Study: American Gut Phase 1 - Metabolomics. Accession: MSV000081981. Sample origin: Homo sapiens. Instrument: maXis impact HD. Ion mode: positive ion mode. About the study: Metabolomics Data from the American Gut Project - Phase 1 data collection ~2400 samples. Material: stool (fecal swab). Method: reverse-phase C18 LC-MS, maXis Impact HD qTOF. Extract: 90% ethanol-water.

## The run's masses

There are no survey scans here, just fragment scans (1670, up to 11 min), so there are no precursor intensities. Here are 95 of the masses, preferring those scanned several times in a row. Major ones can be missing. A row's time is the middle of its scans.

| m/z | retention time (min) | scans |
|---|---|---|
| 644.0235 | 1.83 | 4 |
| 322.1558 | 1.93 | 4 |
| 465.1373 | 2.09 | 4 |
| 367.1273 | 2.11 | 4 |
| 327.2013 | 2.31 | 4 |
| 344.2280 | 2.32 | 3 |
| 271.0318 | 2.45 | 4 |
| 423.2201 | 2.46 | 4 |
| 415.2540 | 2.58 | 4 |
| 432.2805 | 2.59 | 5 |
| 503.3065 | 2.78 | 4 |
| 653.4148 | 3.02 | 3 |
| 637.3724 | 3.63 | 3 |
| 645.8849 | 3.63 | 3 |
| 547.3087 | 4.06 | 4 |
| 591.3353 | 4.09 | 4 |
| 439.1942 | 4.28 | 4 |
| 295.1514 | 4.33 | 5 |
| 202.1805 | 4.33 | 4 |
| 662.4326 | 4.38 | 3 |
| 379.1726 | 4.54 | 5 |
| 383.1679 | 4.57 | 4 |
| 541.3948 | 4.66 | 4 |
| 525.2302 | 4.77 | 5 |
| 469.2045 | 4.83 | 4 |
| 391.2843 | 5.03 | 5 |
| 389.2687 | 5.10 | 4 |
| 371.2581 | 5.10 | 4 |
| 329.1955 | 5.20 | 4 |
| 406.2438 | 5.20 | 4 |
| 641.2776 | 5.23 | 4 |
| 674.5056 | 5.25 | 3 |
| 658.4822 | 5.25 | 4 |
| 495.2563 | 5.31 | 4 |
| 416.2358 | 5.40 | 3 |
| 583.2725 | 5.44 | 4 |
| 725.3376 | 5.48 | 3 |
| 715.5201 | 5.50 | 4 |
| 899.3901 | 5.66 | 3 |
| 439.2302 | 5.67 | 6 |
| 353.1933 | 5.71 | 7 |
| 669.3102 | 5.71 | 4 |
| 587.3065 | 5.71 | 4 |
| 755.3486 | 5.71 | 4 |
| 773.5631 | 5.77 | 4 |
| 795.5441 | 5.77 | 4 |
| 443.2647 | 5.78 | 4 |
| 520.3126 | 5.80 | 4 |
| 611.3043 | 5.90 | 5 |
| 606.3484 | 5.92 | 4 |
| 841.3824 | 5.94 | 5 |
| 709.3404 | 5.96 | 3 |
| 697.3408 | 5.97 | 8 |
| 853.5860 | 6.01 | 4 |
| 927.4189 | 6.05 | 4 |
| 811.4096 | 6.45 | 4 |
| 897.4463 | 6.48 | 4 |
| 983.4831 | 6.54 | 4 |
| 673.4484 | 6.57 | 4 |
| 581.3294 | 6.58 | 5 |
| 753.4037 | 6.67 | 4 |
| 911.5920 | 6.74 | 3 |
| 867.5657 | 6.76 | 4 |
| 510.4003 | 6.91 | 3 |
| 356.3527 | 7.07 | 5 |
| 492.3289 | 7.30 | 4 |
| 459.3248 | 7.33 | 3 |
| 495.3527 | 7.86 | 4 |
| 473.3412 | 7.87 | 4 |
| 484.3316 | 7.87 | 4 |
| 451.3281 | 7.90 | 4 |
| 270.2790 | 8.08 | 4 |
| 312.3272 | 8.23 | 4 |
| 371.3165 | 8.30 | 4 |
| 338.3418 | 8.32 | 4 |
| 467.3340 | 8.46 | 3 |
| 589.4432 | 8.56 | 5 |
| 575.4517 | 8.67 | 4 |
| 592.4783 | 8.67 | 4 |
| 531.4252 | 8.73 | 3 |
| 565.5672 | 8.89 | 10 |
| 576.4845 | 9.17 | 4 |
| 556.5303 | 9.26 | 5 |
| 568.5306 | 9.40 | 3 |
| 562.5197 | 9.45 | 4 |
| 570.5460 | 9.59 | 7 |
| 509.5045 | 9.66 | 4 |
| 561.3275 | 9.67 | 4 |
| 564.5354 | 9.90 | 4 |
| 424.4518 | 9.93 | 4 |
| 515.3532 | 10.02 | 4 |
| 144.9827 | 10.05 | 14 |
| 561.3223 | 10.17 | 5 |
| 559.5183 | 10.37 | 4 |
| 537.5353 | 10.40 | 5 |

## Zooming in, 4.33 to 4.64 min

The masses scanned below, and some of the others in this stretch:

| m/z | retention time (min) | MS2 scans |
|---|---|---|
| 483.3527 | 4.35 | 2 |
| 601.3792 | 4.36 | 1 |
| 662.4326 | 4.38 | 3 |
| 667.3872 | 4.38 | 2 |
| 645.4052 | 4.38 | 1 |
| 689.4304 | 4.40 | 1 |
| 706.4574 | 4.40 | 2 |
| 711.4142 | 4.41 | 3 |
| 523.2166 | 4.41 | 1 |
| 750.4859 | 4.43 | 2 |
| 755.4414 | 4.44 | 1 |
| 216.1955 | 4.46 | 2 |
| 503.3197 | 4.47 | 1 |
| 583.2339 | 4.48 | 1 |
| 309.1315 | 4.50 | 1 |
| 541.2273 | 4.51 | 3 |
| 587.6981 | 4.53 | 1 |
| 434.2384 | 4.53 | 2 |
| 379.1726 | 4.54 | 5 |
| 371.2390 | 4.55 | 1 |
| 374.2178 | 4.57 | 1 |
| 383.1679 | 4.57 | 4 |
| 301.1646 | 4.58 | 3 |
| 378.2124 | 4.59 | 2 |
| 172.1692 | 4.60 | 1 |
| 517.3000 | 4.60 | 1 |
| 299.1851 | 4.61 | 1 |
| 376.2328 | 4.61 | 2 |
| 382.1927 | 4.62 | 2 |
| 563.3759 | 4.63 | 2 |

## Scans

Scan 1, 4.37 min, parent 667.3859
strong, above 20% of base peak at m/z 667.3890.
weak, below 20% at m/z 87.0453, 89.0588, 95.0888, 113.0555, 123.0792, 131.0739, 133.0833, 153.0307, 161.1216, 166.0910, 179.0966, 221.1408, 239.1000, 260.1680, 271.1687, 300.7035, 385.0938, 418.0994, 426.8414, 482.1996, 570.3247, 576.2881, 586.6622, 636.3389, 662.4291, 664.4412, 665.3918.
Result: Composition C30H60NaO14+; not identified further. Another ion of the same compound would help confirm this.

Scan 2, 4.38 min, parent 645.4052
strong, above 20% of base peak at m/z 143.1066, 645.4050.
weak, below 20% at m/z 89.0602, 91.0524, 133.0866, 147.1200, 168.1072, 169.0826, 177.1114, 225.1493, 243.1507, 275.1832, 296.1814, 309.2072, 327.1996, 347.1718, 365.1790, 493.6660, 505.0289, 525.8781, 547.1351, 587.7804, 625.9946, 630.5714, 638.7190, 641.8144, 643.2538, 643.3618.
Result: Ion formula probably C30H61O14+.
Structure candidates for C30H60O14 [M+H]+, most likely first:
  CCCCCC(=O)OCCOCCOCCOCCOCCOCCOCCOCCOCCOCCOCCOCCO, p=0.14
  none of these, p=0.86
Peak formulas, by exact mass:
  645.4050: precursor
  327.1996: C14H31O8+
  309.2072: C18H29O4+
  275.1832: C14H27O5+
  225.1493: C13H21O3+
  143.1066: C8H15O2+
  89.0602: C4H9O2+

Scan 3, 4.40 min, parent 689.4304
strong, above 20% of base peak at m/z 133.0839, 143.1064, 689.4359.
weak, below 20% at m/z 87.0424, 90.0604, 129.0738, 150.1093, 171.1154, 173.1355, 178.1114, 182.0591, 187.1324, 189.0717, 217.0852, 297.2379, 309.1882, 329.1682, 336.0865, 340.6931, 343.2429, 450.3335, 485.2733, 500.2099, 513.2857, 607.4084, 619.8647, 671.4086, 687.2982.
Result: Ion formula probably C32H65O15+. Another ion of the same compound would help confirm this.
Peak formulas, by exact mass:
  689.4359: precursor
  343.2429: C26H31+
  217.0852: C13H13O3+
  187.1324: C10H19O3+
  171.1154: C13H15+
  143.1064: C8H15O2+

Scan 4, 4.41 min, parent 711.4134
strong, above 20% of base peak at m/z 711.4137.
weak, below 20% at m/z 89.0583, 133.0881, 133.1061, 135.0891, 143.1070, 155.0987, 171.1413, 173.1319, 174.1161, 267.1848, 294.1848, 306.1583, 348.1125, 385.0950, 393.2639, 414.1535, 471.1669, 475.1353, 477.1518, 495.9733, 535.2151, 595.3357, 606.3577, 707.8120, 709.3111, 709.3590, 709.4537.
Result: Ion formula probably C32H64NaO15+. Another ion of the same compound would help confirm this.

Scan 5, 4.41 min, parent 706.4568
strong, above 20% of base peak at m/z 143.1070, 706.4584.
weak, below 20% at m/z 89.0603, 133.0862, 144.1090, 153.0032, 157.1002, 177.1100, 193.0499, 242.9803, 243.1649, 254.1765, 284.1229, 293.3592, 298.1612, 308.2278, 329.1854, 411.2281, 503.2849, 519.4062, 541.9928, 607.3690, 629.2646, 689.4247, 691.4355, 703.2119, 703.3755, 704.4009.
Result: Ion formula probably C32H68NO15+. This scan alone may not settle the call.
Peak formulas, by exact mass:
  706.4584: precursor
  607.3690: C30H55O12+
  193.0499: C10H9O4+
  157.1002: C12H13+
  143.1070: C8H15O2+
  89.0603: C4H9O2+

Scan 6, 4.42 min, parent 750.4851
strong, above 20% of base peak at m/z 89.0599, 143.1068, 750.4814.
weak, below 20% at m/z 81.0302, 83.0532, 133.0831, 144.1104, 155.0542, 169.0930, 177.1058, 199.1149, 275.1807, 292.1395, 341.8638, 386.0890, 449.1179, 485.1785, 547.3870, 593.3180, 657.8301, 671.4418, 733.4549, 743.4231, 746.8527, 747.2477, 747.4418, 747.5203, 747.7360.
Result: C34H72NO16+; most likely C34H68O16 as [M+NH4]+. No structure assigned. This scan alone may not settle the call.
Structure candidates for C34H68O16 [M+NH4]+, most likely first:
  CCCCCC(=O)OCCOCCOCCOCCOCCOCCOCCOCCOCCOCCOCCOCCOCCOCCO (in silico), p=0.16
  none of these, p=0.84
Peak formulas, by exact mass:
  750.4814: precursor
  733.4549: C34H69O16+
  292.1395: C12H22NO7+
  155.0542: C4H11O6+
  143.1068: C8H15O2+
  89.0599: C4H9O2+

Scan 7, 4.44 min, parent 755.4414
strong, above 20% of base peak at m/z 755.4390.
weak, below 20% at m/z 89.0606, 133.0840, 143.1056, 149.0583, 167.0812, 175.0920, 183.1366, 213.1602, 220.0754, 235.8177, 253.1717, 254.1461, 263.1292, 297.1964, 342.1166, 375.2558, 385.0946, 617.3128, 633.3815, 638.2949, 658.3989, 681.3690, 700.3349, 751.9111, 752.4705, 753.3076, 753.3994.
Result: Appears at about the same time as scan 6, and together they fit one molecule, C34H68O16, as [M+NH4]+ there and [M+Na]+ here. The ion is then C34H68NaO16+.

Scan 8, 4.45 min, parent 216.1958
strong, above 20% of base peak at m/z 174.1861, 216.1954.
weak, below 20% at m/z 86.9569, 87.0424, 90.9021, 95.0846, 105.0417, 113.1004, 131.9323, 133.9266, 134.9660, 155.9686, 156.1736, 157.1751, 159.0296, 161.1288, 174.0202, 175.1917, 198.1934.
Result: Composition C12H26NO2+; not identified further. This scan alone may not settle the call.

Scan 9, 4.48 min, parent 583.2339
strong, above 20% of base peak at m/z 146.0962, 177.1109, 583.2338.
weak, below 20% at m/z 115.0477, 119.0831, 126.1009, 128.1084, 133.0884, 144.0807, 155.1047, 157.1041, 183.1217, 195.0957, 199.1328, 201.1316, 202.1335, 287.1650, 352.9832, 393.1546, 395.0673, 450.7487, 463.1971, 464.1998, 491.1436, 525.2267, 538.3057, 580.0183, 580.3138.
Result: Ion formula probably C26H40NaO13+. This scan alone may not settle the call.

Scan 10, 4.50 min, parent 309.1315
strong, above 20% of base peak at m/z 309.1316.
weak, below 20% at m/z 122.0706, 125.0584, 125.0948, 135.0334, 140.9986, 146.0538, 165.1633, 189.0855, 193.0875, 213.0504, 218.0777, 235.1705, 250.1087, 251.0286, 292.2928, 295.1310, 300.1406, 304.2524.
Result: Ion formula probably C14H22NaO6+. This scan alone may not settle the call.

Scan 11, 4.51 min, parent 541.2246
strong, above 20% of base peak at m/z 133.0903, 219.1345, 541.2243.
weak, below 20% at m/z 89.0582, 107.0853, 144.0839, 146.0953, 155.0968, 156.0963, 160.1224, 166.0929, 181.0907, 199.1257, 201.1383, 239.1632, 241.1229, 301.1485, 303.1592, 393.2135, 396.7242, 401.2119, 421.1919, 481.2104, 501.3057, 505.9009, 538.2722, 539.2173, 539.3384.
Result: Low-mass fragments fit 146.0953 C10H12N+, 107.0853 C8H11+.

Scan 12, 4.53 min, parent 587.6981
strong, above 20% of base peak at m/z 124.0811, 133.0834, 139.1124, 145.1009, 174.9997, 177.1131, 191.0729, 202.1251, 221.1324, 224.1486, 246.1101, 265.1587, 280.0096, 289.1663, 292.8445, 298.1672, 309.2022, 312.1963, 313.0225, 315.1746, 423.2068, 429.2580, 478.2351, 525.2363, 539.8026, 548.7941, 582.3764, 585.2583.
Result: Low-mass fragments fit 145.1009 C11H13+, 139.1124 C9H15O+.

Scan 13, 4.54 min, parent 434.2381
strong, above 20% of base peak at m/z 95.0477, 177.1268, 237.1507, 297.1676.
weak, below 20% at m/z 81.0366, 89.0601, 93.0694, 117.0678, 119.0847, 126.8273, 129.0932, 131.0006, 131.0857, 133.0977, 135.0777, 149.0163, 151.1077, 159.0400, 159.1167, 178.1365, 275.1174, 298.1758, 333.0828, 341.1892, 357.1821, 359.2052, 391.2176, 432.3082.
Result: Ion formula probably C20H36NO9+.
Peak formulas, by exact mass:
  359.2052: C18H31O7+
  298.1758: C16H26O5+•
  297.1676: C16H25O5+
  237.1507: C17H19N+•
  177.1268: C12H17O+
  159.1167: C12H15+
  131.0857: C10H11+
  119.0847: C9H11+
  93.0694: C7H9+
  89.0601: C4H9O2+

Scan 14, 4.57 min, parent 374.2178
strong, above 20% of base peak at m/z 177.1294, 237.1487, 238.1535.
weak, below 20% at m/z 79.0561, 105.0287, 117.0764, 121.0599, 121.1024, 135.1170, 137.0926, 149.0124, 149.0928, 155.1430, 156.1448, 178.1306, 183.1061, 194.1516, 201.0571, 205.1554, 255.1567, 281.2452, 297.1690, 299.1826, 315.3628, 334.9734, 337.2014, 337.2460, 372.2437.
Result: Ion formula probably C18H32NO7+.
Peak formulas, by exact mass:
  297.1690: C16H25O5+
  237.1487: C14H21O3+
  155.1430: C10H19O+
  135.1170: C10H15+

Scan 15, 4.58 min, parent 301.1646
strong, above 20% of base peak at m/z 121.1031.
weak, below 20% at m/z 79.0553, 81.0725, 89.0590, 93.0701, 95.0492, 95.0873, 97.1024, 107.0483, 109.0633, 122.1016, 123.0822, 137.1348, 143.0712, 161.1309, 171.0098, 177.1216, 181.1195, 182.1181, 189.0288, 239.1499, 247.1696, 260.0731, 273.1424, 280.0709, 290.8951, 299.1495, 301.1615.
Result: Composition C15H25O6+; not identified further. Much of the strong signal is not assigned to this ion.

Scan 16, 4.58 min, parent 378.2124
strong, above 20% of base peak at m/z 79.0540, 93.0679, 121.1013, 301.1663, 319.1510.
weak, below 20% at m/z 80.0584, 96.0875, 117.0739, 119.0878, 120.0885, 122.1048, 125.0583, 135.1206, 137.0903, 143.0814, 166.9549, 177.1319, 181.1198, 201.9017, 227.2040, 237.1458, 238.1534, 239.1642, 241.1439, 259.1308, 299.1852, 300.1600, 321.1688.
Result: Composition C17H32NO8+; not identified further. This scan alone may not settle the call.

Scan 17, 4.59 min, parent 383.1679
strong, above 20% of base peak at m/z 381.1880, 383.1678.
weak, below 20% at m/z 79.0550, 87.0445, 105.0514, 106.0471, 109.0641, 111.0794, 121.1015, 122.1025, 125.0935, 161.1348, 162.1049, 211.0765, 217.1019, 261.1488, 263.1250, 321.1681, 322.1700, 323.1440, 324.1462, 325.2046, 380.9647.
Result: C17H28NaO8+; most likely C17H28O8 as [M+Na]+. No structure assigned.

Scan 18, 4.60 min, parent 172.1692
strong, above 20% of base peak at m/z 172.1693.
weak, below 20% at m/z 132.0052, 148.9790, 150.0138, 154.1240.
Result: Composition C10H22NO+; not identified further.

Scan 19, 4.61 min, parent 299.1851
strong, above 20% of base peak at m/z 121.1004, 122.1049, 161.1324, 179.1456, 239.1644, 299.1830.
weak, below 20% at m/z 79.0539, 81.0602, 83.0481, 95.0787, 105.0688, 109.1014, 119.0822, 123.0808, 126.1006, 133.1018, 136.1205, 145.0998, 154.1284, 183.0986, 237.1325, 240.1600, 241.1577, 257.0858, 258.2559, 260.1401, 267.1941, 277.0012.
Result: C16H27O5+; most likely C16H26O5 as [M+H]+. No structure assigned.
Structure candidates for C16H26O5 [M+H]+, most likely first:
  COC1OC(OC(C)=O)C23OCCC2C(C)CCC3C1C, p=0.21
  CC(=O)OCCCC(=O)C1(C)CC(OC(C)=O)CC1(C)C, p=0.12
  CC(=O)OCCCC12OC1(C)CC(OC(C)=O)CC2(C)C, p=0.10
  none of these, p=0.57
Peak formulas, by exact mass:
  299.1830: precursor
  239.1644: C14H23O3+
  161.1324: C12H17+
  123.0808: C8H11O+
  121.1004: C9H13+
  109.1014: C8H13+
  105.0688: C8H9+
  83.0481: C5H7O+
  79.0539: C6H7+

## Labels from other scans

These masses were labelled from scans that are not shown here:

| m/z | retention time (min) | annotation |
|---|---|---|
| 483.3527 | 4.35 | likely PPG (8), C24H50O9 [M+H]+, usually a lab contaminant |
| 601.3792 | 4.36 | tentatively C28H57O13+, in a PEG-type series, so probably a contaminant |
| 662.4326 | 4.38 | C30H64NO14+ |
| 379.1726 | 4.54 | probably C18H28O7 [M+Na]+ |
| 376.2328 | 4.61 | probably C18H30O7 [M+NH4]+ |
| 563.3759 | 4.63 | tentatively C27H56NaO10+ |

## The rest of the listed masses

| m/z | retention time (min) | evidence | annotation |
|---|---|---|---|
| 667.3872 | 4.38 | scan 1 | probably C30H60NaO14+ |
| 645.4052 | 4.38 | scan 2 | tentatively C30H61O14+, in a PEG-type series, so probably a contaminant |
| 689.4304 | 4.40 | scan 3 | tentatively C32H65O15+, in a PEG-type series, so probably a contaminant |
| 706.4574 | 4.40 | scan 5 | tentatively C32H68NO15+ |
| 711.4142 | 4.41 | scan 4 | tentatively C32H64NaO15+ |
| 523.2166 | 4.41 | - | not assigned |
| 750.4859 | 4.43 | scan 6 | probably C34H68O16 [M+NH4]+ |
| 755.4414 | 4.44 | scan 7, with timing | probably [M+Na]+ of the molecule that gives 750.4859 (C34H68O16) |
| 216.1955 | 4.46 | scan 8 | probably C12H26NO2+ |
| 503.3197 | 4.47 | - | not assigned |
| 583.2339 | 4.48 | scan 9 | tentatively C26H40NaO13+ |
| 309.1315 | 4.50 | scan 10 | tentatively C14H22NaO6+ |
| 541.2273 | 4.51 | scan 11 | not assigned |
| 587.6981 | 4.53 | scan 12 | not assigned |
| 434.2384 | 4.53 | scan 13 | tentatively C20H36NO9+ |
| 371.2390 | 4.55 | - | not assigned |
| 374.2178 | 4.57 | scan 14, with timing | probably [M+NH4]+ of the molecule that gives 379.1726 (C18H28O7) |
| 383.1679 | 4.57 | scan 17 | probably C17H28O8 [M+Na]+ |
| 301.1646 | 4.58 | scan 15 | probably C15H25O6+ (the spectrum may be mixed) |
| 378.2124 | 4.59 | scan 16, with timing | probably [M+NH4]+ of the molecule that gives 383.1679 (C17H28O8) |
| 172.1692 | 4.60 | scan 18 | probably C10H22NO+ |
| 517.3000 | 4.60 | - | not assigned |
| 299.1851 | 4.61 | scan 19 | probably C16H26O5 [M+H]+ |
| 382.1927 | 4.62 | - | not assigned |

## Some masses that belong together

- At 4.43 min, 2 masses probably come from one molecule, C34H68O16: 750.4859 [M+NH4]+ and 755.4414 [M+Na]+.
- At 4.54 min, 2 masses probably come from one molecule, C18H28O7: 379.1726 [M+Na]+ and 374.2178 [M+NH4]+.
- At 4.57 min, 2 masses probably come from one molecule, C17H28O8: 383.1679 [M+Na]+ and 378.2124 [M+NH4]+.